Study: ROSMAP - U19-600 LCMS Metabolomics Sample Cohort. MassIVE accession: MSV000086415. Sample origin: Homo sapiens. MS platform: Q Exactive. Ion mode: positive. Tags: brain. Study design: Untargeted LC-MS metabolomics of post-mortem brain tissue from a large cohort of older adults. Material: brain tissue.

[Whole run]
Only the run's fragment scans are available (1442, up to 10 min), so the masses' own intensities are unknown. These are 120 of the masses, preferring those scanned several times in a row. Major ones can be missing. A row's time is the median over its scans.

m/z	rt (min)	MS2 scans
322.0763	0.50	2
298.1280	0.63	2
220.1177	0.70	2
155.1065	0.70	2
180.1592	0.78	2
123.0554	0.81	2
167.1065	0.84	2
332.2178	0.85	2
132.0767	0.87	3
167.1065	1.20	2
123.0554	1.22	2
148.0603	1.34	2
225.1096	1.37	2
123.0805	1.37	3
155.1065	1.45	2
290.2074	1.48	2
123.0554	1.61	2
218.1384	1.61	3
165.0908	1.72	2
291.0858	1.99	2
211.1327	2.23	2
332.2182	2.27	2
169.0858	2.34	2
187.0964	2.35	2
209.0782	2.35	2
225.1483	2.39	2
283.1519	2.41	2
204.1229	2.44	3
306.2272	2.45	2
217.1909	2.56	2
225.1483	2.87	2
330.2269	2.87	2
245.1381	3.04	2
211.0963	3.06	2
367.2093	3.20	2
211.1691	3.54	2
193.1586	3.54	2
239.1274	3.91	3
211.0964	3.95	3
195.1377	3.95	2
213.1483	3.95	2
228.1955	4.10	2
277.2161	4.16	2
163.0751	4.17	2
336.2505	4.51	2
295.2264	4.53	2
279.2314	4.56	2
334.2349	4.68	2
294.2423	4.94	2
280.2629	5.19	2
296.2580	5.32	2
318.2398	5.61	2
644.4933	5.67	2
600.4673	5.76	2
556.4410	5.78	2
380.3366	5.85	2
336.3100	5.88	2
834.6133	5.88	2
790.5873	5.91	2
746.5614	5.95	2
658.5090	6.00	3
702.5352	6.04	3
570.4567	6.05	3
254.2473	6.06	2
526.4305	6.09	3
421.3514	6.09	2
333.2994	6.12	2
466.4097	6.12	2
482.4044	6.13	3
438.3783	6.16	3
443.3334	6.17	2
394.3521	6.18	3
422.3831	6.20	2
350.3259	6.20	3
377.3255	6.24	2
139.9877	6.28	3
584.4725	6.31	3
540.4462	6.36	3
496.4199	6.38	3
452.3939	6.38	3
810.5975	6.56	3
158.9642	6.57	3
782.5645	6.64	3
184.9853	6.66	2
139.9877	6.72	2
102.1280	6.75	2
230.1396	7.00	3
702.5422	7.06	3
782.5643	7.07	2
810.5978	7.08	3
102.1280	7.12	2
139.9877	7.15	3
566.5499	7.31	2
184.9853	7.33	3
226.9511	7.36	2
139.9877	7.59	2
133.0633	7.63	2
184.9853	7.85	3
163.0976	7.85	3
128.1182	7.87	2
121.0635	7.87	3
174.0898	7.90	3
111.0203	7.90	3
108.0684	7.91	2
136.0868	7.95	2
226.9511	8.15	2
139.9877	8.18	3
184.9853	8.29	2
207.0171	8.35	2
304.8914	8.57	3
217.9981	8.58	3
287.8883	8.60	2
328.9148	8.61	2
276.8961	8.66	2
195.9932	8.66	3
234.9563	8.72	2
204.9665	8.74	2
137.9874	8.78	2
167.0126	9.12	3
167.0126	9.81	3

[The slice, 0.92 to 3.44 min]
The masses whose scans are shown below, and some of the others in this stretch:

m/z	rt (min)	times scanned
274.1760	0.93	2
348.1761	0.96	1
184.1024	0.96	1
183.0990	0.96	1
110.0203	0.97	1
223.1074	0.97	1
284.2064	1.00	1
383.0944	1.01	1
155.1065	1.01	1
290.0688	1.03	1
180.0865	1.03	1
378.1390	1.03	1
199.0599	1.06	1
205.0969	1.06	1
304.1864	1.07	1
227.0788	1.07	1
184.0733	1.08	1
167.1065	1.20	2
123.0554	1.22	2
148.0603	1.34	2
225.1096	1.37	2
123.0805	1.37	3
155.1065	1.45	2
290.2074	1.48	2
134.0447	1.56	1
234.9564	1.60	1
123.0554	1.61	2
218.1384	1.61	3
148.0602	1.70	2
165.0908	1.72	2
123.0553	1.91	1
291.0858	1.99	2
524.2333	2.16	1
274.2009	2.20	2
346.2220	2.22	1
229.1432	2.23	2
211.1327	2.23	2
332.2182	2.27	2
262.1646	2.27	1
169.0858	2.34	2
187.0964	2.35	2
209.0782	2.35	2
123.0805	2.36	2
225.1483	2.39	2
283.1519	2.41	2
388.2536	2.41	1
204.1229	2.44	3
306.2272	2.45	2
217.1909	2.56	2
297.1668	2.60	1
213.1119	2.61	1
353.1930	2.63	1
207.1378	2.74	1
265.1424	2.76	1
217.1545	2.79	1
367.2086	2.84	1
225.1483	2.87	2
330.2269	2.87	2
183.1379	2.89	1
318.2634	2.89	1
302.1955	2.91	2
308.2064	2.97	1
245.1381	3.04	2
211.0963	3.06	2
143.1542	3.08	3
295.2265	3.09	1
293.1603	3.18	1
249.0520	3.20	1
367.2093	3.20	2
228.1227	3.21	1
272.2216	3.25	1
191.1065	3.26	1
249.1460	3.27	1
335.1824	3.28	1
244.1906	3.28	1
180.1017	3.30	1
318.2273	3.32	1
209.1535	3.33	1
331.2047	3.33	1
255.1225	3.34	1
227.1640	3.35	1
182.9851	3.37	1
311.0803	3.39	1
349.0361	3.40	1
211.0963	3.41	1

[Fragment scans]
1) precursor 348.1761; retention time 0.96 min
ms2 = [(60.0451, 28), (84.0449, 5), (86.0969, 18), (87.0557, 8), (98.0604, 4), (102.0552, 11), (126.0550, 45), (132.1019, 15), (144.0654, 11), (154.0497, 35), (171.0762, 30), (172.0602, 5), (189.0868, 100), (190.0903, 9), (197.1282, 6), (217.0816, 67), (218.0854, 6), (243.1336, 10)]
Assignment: Likely formula C14H25N3O7 ([M+H]+, ion C14H26N3O7+). Class: Carboxylic acids and derivatives.
Structure candidates for C14H25N3O7 [M+H]+, most likely first: Ser-Glu-Leu, CC(C)CC(NC(=O)C(CCC(=O)O)NC(=O)C(N)CO)C(=O)O: 0.24 | Ser-Glu-Ile, CCC(C)C(NC(=O)C(CCC(=O)O)NC(=O)C(N)CO)C(=O)O: 0.07 | not listed: 0.69
Peak assignments: m/z 60.0451 C2H6NO+ | m/z 84.0449 C4H6NO+ | m/z 86.0969 C5H12N+ | m/z 87.0557 C3H7N2O+ | m/z 98.0604 C5H8NO+ | m/z 102.0552 C4H8NO2+ | m/z 126.0550 C6H8NO2+ | m/z 132.1019 C6H14NO2+ | m/z 144.0654 C6H10NO3+ | m/z 154.0497 C7H8NO3+ | m/z 171.0762 C7H11N2O3+ | m/z 172.0602 C7H10NO4+ | m/z 189.0868 C7H13N2O4+ | m/z 197.1282 C10H17N2O2+ | m/z 217.0816 C8H13N2O5+ | m/z 243.1336 C11H19N2O4+

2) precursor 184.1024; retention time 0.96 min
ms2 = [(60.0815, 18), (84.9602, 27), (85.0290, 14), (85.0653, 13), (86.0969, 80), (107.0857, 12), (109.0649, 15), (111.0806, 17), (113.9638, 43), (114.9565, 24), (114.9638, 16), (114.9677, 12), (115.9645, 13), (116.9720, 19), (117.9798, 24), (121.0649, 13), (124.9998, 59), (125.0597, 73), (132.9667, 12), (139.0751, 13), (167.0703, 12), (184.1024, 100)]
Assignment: Small ions: 107.0857 C8H11+.

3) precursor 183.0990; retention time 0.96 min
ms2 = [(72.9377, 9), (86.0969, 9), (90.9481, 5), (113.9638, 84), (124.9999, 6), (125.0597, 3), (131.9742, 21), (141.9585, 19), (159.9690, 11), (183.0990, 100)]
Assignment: Reads as inorganic or metal-containing ion.

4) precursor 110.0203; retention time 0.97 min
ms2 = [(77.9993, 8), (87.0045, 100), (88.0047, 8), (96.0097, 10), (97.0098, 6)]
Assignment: Reads as inorganic or metal-containing ion. This scan alone may not settle the call.

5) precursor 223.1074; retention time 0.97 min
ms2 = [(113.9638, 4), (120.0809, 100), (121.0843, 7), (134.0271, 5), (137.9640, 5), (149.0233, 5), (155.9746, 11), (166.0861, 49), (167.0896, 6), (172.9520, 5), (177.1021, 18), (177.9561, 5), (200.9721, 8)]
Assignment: Likely Glycyl-phenylalanine, NCC(=O)NC(Cc1ccccc1)C(=O)O or a close isomer (C11H14N2O3, [M+H]+). Class: Carboxylic acids and derivatives.
Peak assignments: m/z 120.0809 C8H10N+ | m/z 149.0233 C8H5O3+ | m/z 166.0861 C9H12NO2+ | m/z 177.1021 C10H13N2O+

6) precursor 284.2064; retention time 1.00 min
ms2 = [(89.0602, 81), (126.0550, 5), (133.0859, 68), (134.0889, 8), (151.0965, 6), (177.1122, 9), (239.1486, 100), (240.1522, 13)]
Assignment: [M+NH4]+ of C12H26O6; best candidate, uncertain: 3,6,9,12,15-Pentaoxaheptadecan-1-ol, CCOCCOCCOCCOCCOCCO. Class: Organooxygen compounds.
Structure candidates for C12H26O6 [M+NH4]+, most likely first: 3,6,9,12,15-Pentaoxaheptadecan-1-ol, CCOCCOCCOCCOCCOCCO: 0.54 | not listed: 0.46
Peak assignments: m/z 89.0602 C4H9O2+ | m/z 133.0859 C6H13O3+ | m/z 151.0965 C6H15O4+ | m/z 239.1486 C10H23O6+

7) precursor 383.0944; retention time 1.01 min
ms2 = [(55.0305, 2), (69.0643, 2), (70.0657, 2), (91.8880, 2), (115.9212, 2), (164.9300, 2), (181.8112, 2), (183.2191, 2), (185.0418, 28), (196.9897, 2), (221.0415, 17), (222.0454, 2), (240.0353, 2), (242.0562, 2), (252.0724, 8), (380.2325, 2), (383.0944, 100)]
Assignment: Likely formula C15H20O10 ([M+Na]+, ion C15H20NaO10+). This scan alone may not settle the call.
Peak assignments: m/z 185.0418 C6H10NaO5+ | m/z 221.0415 C9H10NaO5+ | m/z 383.0944 precursor

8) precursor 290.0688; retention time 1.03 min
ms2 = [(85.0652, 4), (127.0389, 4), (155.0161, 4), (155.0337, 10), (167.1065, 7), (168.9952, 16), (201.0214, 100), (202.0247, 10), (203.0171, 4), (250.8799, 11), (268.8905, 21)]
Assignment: Ion formula probably C11H16NO6S+. Class: Carboxylic acids and derivatives.
Peak assignments: m/z 85.0652 C5H9O+ | m/z 127.0389 C6H7O3+ | m/z 155.0161 C7H7O2S+ | m/z 155.0337 C7H7O4+ | m/z 167.1065 C10H15O2+ | m/z 168.9952 C7H5O3S+ | m/z 201.0214 C8H9O4S+

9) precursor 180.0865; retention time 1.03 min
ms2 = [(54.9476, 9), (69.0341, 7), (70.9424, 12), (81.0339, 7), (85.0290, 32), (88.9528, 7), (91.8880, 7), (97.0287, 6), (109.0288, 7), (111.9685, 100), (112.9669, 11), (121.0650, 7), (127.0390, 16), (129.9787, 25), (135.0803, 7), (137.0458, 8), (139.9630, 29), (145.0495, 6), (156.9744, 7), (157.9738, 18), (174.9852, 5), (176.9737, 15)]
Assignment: Ion formula probably C6H14NO5+. Some main peaks are unassigned, so the spectrum may be mixed.

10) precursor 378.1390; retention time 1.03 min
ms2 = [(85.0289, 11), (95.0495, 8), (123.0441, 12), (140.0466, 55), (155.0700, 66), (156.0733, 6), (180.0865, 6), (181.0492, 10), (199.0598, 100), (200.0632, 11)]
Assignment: Elutes with scan 7, and together they fit one molecule, C15H20O10, as [M+Na]+ there and [M+NH4]+ here. Glucosyringic acid, COc1cc(C(=O)O)cc(OC)c1OC1OC(CO)C(O)C(O)C1O or a close isomer (C15H20O10, [M+NH4]+). Class: Tannins.
Structure candidates for C15H20O10 [M+NH4]+, most likely first: Glucosyringic acid, COc1cc(C(=O)O)cc(OC)c1OC1OC(CO)C(O)C(O)C1O: 0.40 | Benzoic acid + 1O, 2MeO, O-Hex, COc1cc(C(=O)OC2OC(CO)C(O)C(O)C2O)cc(OC)c1O: 0.12 | not listed: 0.48
Peak assignments: m/z 85.0289 C4H5O2+ | m/z 95.0495 C6H7O+ | m/z 123.0441 C7H7O2+ | m/z 140.0466 C7H8O3+• | m/z 155.0700 C8H11O3+ | m/z 180.0865 C6H14NO5+ | m/z 181.0492 C9H9O4+ | m/z 199.0598 C9H11O5+

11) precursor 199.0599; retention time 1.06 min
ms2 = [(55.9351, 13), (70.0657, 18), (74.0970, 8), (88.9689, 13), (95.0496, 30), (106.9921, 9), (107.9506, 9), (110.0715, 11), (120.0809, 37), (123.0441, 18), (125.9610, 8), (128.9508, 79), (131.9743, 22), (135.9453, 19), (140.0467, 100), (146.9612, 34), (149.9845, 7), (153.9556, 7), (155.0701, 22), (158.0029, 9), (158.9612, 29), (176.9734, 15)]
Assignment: Precursor loses CO2 to 155.0701. Small ions: 155.0701 C8H11O3+, 123.0441 C7H7O2+, 120.0809 C8H10N+, 95.0496 C6H7O+. Often a marker: 120.0809 (phenylalanine immonium); isomers are possible.

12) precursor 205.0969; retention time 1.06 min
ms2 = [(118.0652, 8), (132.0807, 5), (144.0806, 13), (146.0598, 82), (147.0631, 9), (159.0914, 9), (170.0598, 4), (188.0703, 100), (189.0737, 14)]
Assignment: [M+H]+ of Tryptophan (C11H12N2O2); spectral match. NC(Cc1c[nH]c2ccccc12)C(=O)O Ambiguous: O=C(O)CNCc1c[nH]c2ccccc12 fits too. (Organoheterocyclic compounds > Indoles and derivatives).
Peak assignments: m/z 118.0652 C8H8N+ | m/z 132.0807 C9H10N+ | m/z 144.0806 C10H10N+ | m/z 146.0598 C9H8NO+ | m/z 159.0914 C10H11N2+ | m/z 170.0598 C11H8NO+ | m/z 188.0703 C11H10NO2+

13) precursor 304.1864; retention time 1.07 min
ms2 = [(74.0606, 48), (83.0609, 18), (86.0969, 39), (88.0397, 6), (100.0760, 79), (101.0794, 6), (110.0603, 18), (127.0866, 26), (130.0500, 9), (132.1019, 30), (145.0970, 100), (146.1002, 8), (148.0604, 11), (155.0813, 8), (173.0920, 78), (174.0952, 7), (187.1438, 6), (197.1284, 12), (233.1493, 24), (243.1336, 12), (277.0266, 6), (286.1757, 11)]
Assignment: [M+H]+ of C13H25N3O5; a weak lead is Ala-Thr-Leu, CC(C)CC(NC(=O)C(NC(=O)C(C)N)C(C)O)C(=O)O or something close to it. Class: Polypeptides.
Structure candidates for C13H25N3O5 [M+H]+, most likely first: Ala-Thr-Leu, CC(C)CC(NC(=O)C(NC(=O)C(C)N)C(C)O)C(=O)O: 0.27 | Ala-Thr-Ile, CCC(C)C(NC(=O)C(NC(=O)C(C)N)C(C)O)C(=O)O: 0.07 | not listed: 0.66
Peak assignments: m/z 74.0606 C3H8NO+ | m/z 83.0609 C4H7N2+ | m/z 86.0969 C5H12N+ | m/z 88.0397 C3H6NO2+ | m/z 100.0760 C5H10NO+ | m/z 110.0603 C6H8NO+ | m/z 127.0866 C6H11N2O+ | m/z 130.0500 C5H8NO3+ | m/z 132.1019 C6H14NO2+ | m/z 145.0970 C6H13N2O2+ | m/z 148.0604 C5H10NO4+ | m/z 155.0813 C7H11N2O2+ | m/z 173.0920 C7H13N2O3+ | m/z 187.1438 C9H19N2O2+ | m/z 197.1284 C10H17N2O2+ | m/z 233.1493 C10H21N2O4+ | m/z 243.1336 C11H19N2O4+ | m/z 286.1757 C13H24N3O4+

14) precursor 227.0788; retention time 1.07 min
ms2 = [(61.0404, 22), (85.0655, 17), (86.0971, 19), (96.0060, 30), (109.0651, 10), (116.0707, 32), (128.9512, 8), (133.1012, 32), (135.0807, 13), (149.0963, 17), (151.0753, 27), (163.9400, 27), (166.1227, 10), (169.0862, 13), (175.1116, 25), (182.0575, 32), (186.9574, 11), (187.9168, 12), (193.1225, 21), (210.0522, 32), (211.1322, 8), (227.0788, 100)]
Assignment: Appears at about the same time as scan 12, and the two masses fit one molecule, C11H12N2O2, as [M+H]+ there and [M+Na]+ here. That would make the ion C11H12N2NaO2+.
Peak assignments: m/z 85.0655 C5H9O+ | m/z 96.0060 C2H3NNaO2+ | m/z 109.0651 C7H9O+ | m/z 116.0707 C5H10NO2+ | m/z 135.0807 C9H11O+ | m/z 151.0753 C9H11O2+ | m/z 169.0862 C10H12NNa+• | m/z 182.0575 C10H9NNaO+ | m/z 210.0522 C11H9NNaO2+ | m/z 227.0788 precursor

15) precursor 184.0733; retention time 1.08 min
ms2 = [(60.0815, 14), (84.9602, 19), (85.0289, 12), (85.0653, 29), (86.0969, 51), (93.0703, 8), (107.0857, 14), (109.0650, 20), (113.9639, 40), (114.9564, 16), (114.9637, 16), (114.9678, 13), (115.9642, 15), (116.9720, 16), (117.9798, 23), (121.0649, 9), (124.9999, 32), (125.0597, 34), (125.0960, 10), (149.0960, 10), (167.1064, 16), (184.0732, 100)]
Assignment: Ion formula probably C5H15NO4P+.

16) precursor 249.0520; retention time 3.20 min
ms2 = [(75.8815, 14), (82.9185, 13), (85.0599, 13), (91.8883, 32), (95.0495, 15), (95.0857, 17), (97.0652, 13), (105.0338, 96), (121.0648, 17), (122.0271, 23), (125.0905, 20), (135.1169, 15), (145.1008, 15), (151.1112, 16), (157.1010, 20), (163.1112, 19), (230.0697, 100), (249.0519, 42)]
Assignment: The ion is C11H14KO4+. Another ion of the same compound would help confirm this. Some main peaks are unassigned, so the spectrum may be mixed.

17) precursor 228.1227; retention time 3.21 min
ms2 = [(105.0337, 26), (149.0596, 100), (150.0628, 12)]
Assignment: Likely 2-(2-Hydroxyethoxy)ethyl benzoate, O=C(OCCOCCO)c1ccccc1 (C11H14O4, [M+NH4]+). Class: Benzene and substituted derivatives.
Structure candidates for C11H14O4 [M+NH4]+, most likely first: 2-(2-Hydroxyethoxy)ethyl benzoate, O=C(OCCOCCO)c1ccccc1: 0.82 | not listed: 0.18
Peak assignments: m/z 105.0337 C7H5O+ benzoyl | m/z 149.0596 C9H9O2+ (*CCOC(=O)c1ccccc1)

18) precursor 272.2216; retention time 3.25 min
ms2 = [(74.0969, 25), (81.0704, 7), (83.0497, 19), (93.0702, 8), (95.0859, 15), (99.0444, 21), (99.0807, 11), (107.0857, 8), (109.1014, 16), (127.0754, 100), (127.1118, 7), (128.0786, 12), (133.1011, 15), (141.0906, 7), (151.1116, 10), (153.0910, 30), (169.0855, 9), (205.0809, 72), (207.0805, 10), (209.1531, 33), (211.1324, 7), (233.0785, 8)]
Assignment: Ion formula probably C15H30NO3+.
Peak assignments: m/z 81.0704 C6H9+ | m/z 83.0497 C5H7O+ | m/z 93.0702 C7H9+ | m/z 95.0859 C7H11+ | m/z 99.0444 C5H7O2+ | m/z 99.0807 C6H11O+ | m/z 107.0857 C8H11+ | m/z 109.1014 C8H13+ | m/z 127.0754 C7H11O2+ | m/z 127.1118 C8H15O+ | m/z 133.1011 C10H13+ | m/z 141.0906 C8H13O2+ | m/z 209.1531 C13H21O2+

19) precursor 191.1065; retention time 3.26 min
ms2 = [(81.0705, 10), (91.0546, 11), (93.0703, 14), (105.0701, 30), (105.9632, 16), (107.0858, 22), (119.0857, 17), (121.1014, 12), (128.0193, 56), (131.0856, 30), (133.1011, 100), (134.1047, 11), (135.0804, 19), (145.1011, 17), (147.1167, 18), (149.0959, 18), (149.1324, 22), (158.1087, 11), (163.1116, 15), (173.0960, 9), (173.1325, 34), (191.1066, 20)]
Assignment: The ion is C12H15O2+. This scan alone may not settle the call.
Peak assignments: m/z 81.0705 C6H9+ | m/z 91.0546 C7H7+ | m/z 93.0703 C7H9+ | m/z 105.0701 C8H9+ | m/z 107.0858 C8H11+ | m/z 119.0857 C9H11+ | m/z 121.1014 C9H13+ | m/z 131.0856 C10H11+ | m/z 133.1011 C10H13+ | m/z 135.0804 C9H11O+ | m/z 145.1011 C11H13+ | m/z 147.1167 C11H15+ | m/z 149.0959 C10H13O+ | m/z 163.1116 C11H15O+ | m/z 173.0960 C12H13O+ | m/z 191.1066 precursor

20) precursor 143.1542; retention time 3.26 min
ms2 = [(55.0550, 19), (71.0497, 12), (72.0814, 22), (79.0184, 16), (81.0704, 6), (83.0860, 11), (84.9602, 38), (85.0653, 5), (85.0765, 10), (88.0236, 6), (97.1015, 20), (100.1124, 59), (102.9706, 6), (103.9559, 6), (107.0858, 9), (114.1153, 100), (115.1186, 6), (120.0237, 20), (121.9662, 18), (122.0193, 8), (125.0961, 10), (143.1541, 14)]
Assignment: Likely formula C8H18N2 ([M+H]+, ion C8H19N2+).
Peak assignments: m/z 55.0550 C4H7+ | m/z 72.0814 C4H10N+ | m/z 83.0860 C6H11+ | m/z 85.0765 C4H9N2+ | m/z 97.1015 C7H13+ | m/z 100.1124 C6H14N+ | m/z 143.1541 precursor

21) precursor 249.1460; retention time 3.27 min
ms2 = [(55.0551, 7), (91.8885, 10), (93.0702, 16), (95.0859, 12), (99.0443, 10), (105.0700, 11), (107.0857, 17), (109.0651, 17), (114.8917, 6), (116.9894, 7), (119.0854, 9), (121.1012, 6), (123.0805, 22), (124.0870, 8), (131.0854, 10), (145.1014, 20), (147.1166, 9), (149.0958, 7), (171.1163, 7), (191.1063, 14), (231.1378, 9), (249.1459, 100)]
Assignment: Likely formula C13H22O3 ([M+Na]+, ion C13H22NaO3+). Another ion of the same compound would help confirm this.
Peak assignments: m/z 55.0551 C4H7+ | m/z 93.0702 C7H9+ | m/z 95.0859 C7H11+ | m/z 99.0443 C5H7O2+ | m/z 105.0700 C8H9+ | m/z 107.0857 C8H11+ | m/z 109.0651 C7H9O+ | m/z 119.0854 C9H11+ | m/z 121.1012 C9H13+ | m/z 123.0805 C8H11O+ | m/z 131.0854 C10H11+ | m/z 145.1014 C11H13+ | m/z 147.1166 C11H15+ | m/z 149.0958 C10H13O+ | m/z 171.1163 C13H15+ | m/z 249.1459 precursor

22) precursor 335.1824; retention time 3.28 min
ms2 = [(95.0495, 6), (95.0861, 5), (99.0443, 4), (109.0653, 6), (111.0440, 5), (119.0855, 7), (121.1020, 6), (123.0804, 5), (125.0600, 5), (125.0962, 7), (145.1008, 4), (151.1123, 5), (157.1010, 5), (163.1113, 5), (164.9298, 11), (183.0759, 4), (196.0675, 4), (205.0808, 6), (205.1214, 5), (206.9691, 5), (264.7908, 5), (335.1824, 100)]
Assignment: Ion formula probably C17H28NaO5+. Class: Prenol lipids.
Peak assignments: m/z 95.0495 C6H7O+ | m/z 95.0861 C7H11+ | m/z 99.0443 C5H7O2+ | m/z 109.0653 C7H9O+ | m/z 111.0440 C6H7O2+ | m/z 119.0855 C9H11+ | m/z 121.1020 C9H13+ | m/z 123.0804 C8H11O+ | m/z 125.0600 C7H9O2+ | m/z 125.0962 C8H13O+ | m/z 145.1008 C11H13+ | m/z 151.1123 C10H15O+ | m/z 157.1010 C12H13+ | m/z 163.1113 C11H15O+ | m/z 335.1824 precursor

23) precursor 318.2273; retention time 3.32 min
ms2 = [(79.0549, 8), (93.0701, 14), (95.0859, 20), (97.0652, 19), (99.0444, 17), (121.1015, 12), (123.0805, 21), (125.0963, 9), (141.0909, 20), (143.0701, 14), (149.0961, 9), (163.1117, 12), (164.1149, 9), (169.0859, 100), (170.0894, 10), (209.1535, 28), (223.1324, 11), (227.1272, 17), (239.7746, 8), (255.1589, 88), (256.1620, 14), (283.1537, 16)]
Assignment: Likely formula C16H28O5 ([M+NH4]+, ion C16H32NO5+).
Peak assignments: m/z 79.0549 C6H7+ | m/z 93.0701 C7H9+ | m/z 95.0859 C7H11+ | m/z 97.0652 C6H9O+ | m/z 99.0444 C5H7O2+ | m/z 121.1015 C9H13+ | m/z 123.0805 C8H11O+ | m/z 125.0963 C8H13O+ | m/z 141.0909 C8H13O2+ | m/z 143.0701 C7H11O3+ | m/z 149.0961 C10H13O+ | m/z 163.1117 C11H15O+ | m/z 169.0859 C9H13O3+ | m/z 209.1535 C13H21O2+ | m/z 223.1324 C13H19O3+ | m/z 255.1589 C14H23O4+

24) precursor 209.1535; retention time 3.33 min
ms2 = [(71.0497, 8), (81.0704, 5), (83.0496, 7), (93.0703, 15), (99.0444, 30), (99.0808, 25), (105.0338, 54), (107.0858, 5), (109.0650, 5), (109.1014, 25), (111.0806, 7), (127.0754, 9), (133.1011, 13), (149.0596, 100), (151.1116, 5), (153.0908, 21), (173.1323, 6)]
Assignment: Likely formula C13H20O2 ([M+H]+, ion C13H21O2+).
Peak assignments: m/z 71.0497 C4H7O+ | m/z 81.0704 C6H9+ | m/z 83.0496 C5H7O+ | m/z 93.0703 C7H9+ | m/z 99.0444 C5H7O2+ | m/z 99.0808 C6H11O+ | m/z 105.0338 C7H5O+ | m/z 107.0858 C8H11+ | m/z 109.0650 C7H9O+ | m/z 109.1014 C8H13+ | m/z 111.0806 C7H11O+ | m/z 127.0754 C7H11O2+ | m/z 133.1011 C10H13+ | m/z 151.1116 C10H15O+ | m/z 153.0908 C9H13O2+ | m/z 173.1323 C13H17+

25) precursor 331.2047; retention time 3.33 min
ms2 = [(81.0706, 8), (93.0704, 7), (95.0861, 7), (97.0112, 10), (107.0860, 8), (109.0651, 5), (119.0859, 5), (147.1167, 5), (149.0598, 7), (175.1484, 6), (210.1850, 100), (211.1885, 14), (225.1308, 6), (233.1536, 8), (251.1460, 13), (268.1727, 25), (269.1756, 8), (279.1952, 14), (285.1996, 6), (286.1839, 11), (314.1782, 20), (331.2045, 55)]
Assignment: Likely formula C16H30N2O3S ([M+H]+, ion C16H31N2O3S+).
Peak assignments: m/z 81.0706 C6H9+ | m/z 93.0704 C7H9+ | m/z 95.0861 C7H11+ | m/z 97.0112 C5H5S+ | m/z 107.0860 C8H11+ | m/z 109.0651 C7H9O+ | m/z 119.0859 C9H11+ | m/z 147.1167 C11H15+ | m/z 149.0598 C9H9O2+ | m/z 175.1484 C13H19+ | m/z 210.1850 C13H24NO+ | m/z 225.1308 C13H21OS+ | m/z 233.1536 C15H21O2+ | m/z 251.1460 C15H23OS+ | m/z 268.1727 C15H26NOS+ | m/z 285.1996 C15H29N2OS+ | m/z 286.1839 C15H28NO2S+ | m/z 314.1782 C16H28NO3S+ | m/z 331.2045 precursor

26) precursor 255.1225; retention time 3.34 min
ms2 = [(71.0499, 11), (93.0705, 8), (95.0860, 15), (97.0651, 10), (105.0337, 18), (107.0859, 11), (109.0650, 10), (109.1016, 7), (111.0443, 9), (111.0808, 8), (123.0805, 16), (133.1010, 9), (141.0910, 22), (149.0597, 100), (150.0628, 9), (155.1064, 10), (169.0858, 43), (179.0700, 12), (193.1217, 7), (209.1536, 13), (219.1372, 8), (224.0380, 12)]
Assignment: [M+H]+ of C13H18O5; best candidate, uncertain: 2-[2-(2-hydroxyethoxy)ethoxy]ethyl benzoate, O=C(OCCOCCOCCO)c1ccccc1. Class: Benzene and substituted derivatives.
Structure candidates for C13H18O5 [M+H]+, most likely first: 2-[2-(2-hydroxyethoxy)ethoxy]ethyl benzoate, O=C(OCCOCCOCCO)c1ccccc1: 0.55 | not listed: 0.45
Peak assignments: m/z 71.0499 C4H7O+ | m/z 93.0705 C7H9+ | m/z 95.0860 C7H11+ | m/z 97.0651 C6H9O+ | m/z 105.0337 C7H5O+ | m/z 107.0859 C8H11+ | m/z 109.0650 C7H9O+ | m/z 109.1016 C8H13+ | m/z 111.0443 C6H7O2+ | m/z 111.0808 C7H11O+ | m/z 123.0805 C8H11O+ | m/z 133.1010 C10H13+ | m/z 141.0910 C8H13O2+ | m/z 149.0597 C9H9O2+ | m/z 155.1064 C9H15O2+ | m/z 169.0858 C9H13O3+ | m/z 179.0700 C10H11O3+ | m/z 193.1217 C12H17O2+

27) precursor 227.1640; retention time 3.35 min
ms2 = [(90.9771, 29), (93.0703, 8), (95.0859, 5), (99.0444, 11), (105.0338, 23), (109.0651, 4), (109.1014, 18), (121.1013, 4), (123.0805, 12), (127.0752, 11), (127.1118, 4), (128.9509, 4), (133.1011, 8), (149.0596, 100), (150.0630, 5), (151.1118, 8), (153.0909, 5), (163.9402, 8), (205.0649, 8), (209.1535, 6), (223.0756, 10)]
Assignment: Appears at about the same time as scan 21, and together they fit one molecule, C13H22O3, as [M+Na]+ there and [M+H]+ here. The ion is then C13H23O3+.

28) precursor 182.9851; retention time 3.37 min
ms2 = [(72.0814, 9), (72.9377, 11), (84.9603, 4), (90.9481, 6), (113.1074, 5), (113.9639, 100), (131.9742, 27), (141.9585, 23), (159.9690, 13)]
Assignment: Reads as inorganic or metal-containing ion.

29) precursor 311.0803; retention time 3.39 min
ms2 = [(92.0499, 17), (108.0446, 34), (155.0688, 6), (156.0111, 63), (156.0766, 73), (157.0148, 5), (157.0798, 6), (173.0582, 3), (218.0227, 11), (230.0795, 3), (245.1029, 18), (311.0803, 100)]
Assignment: Putatively Sulfadimethoxine (C12H14N4O4S, [M+H]+): COc1cc(NS(=O)(=O)c2ccc(N)cc2)nc(OC)n1 The isomer Sulfadoxine (COc1ncnc(NS(=O)(=O)c2ccc(N)cc2)c1OC) fits about as well. Belongs to Benzenoids > Benzene and substituted derivatives.
Peak assignments: m/z 92.0499 C6H6N+ | m/z 108.0446 C6H6NO+ | m/z 156.0111 C6H6NO2S+ | m/z 156.0766 C6H10N3O2+ | m/z 218.0227 C6H8N3O4S+ | m/z 245.1029 C12H13N4O2+ | m/z 311.0803 precursor

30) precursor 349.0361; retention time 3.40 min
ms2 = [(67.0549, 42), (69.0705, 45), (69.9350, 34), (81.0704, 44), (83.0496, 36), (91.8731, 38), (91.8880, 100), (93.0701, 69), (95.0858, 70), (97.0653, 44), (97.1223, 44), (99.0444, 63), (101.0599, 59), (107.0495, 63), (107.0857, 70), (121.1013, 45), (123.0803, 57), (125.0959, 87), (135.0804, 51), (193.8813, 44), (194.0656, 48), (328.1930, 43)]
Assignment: Comes out with scan 29, and together they fit one molecule, C12H14N4O4S, as [M+H]+ there and [M+K]+ here. So this ion is probably C12H14KN4O4S+.
Peak assignments: m/z 67.0549 C5H7+ | m/z 69.0705 C5H9+ | m/z 81.0704 C6H9+ | m/z 83.0496 C5H7O+ | m/z 93.0701 C7H9+ | m/z 95.0858 C7H11+ | m/z 97.0653 C6H9O+ | m/z 99.0444 C5H7O2+ | m/z 101.0599 C5H9O2+ | m/z 107.0495 C7H7O+ | m/z 107.0857 C8H11+ | m/z 121.1013 C9H13+ | m/z 123.0803 C8H11O+ | m/z 125.0959 C8H13O+ | m/z 135.0804 C9H11O+

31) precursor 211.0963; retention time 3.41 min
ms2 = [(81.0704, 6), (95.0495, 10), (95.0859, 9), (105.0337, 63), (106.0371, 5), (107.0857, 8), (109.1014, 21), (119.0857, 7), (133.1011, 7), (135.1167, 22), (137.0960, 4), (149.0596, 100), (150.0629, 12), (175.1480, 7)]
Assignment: [M+H]+ of C11H14O4; best candidate, uncertain: 2-(2-Hydroxyethoxy)ethyl benzoate, O=C(OCCOCCO)c1ccccc1. Class: Benzene and substituted derivatives.
Structure candidates for C11H14O4 [M+H]+, most likely first: 2-(2-Hydroxyethoxy)ethyl benzoate, O=C(OCCOCCO)c1ccccc1: 0.65 | not listed: 0.35
Peak assignments: m/z 81.0704 C6H9+ | m/z 95.0495 C6H7O+ | m/z 95.0859 C7H11+ | m/z 105.0337 C7H5O+ | m/z 107.0857 C8H11+ | m/z 109.1014 C8H13+ | m/z 119.0857 C9H11+ | m/z 133.1011 C10H13+ | m/z 137.0960 C9H13O+ | m/z 149.0596 C9H9O2+

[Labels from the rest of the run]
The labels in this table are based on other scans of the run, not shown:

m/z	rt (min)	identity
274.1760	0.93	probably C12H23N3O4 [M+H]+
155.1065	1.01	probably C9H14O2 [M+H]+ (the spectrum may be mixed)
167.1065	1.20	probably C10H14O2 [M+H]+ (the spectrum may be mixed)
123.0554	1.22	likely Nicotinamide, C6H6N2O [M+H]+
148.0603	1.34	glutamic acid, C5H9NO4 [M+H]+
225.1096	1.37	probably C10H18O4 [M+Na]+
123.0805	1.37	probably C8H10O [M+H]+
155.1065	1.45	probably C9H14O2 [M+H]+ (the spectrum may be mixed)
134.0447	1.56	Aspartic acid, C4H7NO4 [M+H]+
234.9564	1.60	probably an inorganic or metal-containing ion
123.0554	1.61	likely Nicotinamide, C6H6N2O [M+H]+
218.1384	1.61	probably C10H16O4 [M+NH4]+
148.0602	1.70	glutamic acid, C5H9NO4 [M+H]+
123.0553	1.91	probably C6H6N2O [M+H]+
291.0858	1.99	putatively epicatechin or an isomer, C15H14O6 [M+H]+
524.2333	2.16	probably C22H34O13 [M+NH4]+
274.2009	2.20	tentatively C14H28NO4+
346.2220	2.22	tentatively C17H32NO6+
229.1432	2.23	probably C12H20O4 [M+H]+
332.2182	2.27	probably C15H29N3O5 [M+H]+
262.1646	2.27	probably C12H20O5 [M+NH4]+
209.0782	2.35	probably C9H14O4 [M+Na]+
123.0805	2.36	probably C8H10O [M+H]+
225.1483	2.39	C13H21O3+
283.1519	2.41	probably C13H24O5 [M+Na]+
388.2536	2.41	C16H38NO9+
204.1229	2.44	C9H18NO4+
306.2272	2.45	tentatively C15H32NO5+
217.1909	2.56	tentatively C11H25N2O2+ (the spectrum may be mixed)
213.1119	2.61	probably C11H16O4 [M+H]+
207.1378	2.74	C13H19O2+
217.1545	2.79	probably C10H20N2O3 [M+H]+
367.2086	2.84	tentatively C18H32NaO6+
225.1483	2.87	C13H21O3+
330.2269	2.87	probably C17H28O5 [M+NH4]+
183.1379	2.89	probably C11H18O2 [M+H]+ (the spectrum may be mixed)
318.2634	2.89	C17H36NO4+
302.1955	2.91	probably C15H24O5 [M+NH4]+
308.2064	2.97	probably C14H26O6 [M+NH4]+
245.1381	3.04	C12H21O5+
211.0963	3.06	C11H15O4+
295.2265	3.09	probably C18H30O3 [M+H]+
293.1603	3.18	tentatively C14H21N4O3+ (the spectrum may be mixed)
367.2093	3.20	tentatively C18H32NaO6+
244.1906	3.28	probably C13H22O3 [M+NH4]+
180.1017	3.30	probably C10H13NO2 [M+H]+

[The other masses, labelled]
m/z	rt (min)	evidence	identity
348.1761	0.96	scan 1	probably C14H25N3O7 [M+H]+
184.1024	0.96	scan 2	unknown
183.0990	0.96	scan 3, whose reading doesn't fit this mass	unknown
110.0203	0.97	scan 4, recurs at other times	probably an inorganic or metal-containing ion (perhaps background, or a peak's tail)
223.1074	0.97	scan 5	likely Glycyl-phenylalanine or an isomer, C11H14N2O3 [M+H]+
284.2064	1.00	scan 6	tentatively 3,6,9,12,15-Pentaoxaheptadecan-1-ol, C12H26O6 [M+NH4]+, usually a lab contaminant
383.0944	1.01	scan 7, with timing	probably [M+Na]+ of the molecule that gives 378.1390 (Glucosyringic acid or an isomer)
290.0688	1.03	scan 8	tentatively C11H16NO6S+
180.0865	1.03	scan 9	tentatively C6H14NO5+ (the spectrum may be mixed)
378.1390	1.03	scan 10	Glucosyringic acid or an isomer, C15H20O10 [M+NH4]+
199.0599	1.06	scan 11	unknown
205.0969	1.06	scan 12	putatively Tryptophan or an isomer, C11H12N2O2 [M+H]+
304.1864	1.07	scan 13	tentatively Ala-Thr-Leu or an isomer, C13H25N3O5 [M+H]+
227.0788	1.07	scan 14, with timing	probably [M+Na]+ of the molecule that gives 205.0969 (putatively Tryptophan or an isomer)
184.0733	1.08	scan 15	tentatively C5H15NO4P+
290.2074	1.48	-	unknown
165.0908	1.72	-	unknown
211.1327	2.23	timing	probably [M+H-H2O]+ of the molecule that gives 229.1432 (C12H20O4)
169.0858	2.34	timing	probably [M+H-H2O]+ of the molecule that gives 209.0782 (C9H14O4)
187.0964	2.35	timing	probably [M+H]+ of the molecule that gives 209.0782 (C9H14O4)
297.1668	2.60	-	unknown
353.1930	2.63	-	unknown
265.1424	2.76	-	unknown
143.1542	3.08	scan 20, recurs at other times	probably C8H18N2 [M+H]+ (perhaps background, or a peak's tail)
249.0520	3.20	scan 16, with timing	probably [M+K]+ of the molecule that gives 228.1227 (likely 2-(2-Hydroxyethoxy)ethyl benzoate), usually a lab contaminant
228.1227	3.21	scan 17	likely 2-(2-Hydroxyethoxy)ethyl benzoate, C11H14O4 [M+NH4]+, usually a lab contaminant
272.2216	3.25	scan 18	tentatively C15H30NO3+
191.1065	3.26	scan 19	probably C12H15O2+
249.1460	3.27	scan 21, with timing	probably [M+Na]+ of the molecule that gives 227.1640 (C13H22O3)
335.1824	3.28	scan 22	tentatively C17H28NaO5+
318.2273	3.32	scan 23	probably C16H28O5 [M+NH4]+
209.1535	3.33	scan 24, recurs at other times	probably C13H20O2 [M+H]+ (perhaps background, or a peak's tail)
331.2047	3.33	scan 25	probably C16H30N2O3S [M+H]+
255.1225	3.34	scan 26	tentatively 2-[2-(2-hydroxyethoxy)ethoxy]ethyl benzoate, C13H18O5 [M+H]+, usually a lab contaminant
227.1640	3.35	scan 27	probably C13H22O3 [M+H]+ (the spectrum may be mixed)
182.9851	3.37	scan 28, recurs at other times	probably an inorganic or metal-containing ion (perhaps background, or a peak's tail)
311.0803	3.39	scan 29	putatively Sulfadimethoxine or an isomer, C12H14N4O4S [M+H]+, often an added standard
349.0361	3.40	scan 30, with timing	probably [M+K]+ of the molecule that gives 311.0803 (putatively Sulfadimethoxine or an isomer), often an added standard
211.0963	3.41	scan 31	tentatively 2-(2-Hydroxyethoxy)ethyl benzoate, C11H14O4 [M+H]+, usually a lab contaminant

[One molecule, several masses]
- At 1.03 min, 2 masses probably come from one molecule, Glucosyringic acid or an isomer (C15H20O10): 378.1390 [M+NH4]+ and 383.0944 [M+Na]+.
- At 1.06 min, 2 masses probably come from one molecule, putatively Tryptophan or an isomer (C11H12N2O2): 205.0969 [M+H]+ and 227.0788 [M+Na]+.
- At 2.23 min, 2 masses probably come from one molecule, C12H20O4: 229.1432 [M+H]+ and 211.1327 [M+H-H2O]+.
- At 2.35 min, 3 masses probably come from one molecule, C9H14O4: 209.0782 [M+Na]+, 187.0964 [M+H]+ and 169.0858 [M+H-H2O]+.
- At 3.21 min, 2 masses probably come from one molecule, likely 2-(2-Hydroxyethoxy)ethyl benzoate (C11H14O4), usually a lab contaminant: 228.1227 [M+NH4]+ and 249.0520 [M+K]+.
- At 3.35 min, 2 masses probably come from one molecule, C13H22O3: 227.1640 [M+H]+ and 249.1460 [M+Na]+.
- At 3.39 min, 2 masses probably come from one molecule, putatively Sulfadimethoxine or an isomer (C12H14N4O4S), often an added standard: 311.0803 [M+H]+ and 349.0361 [M+K]+.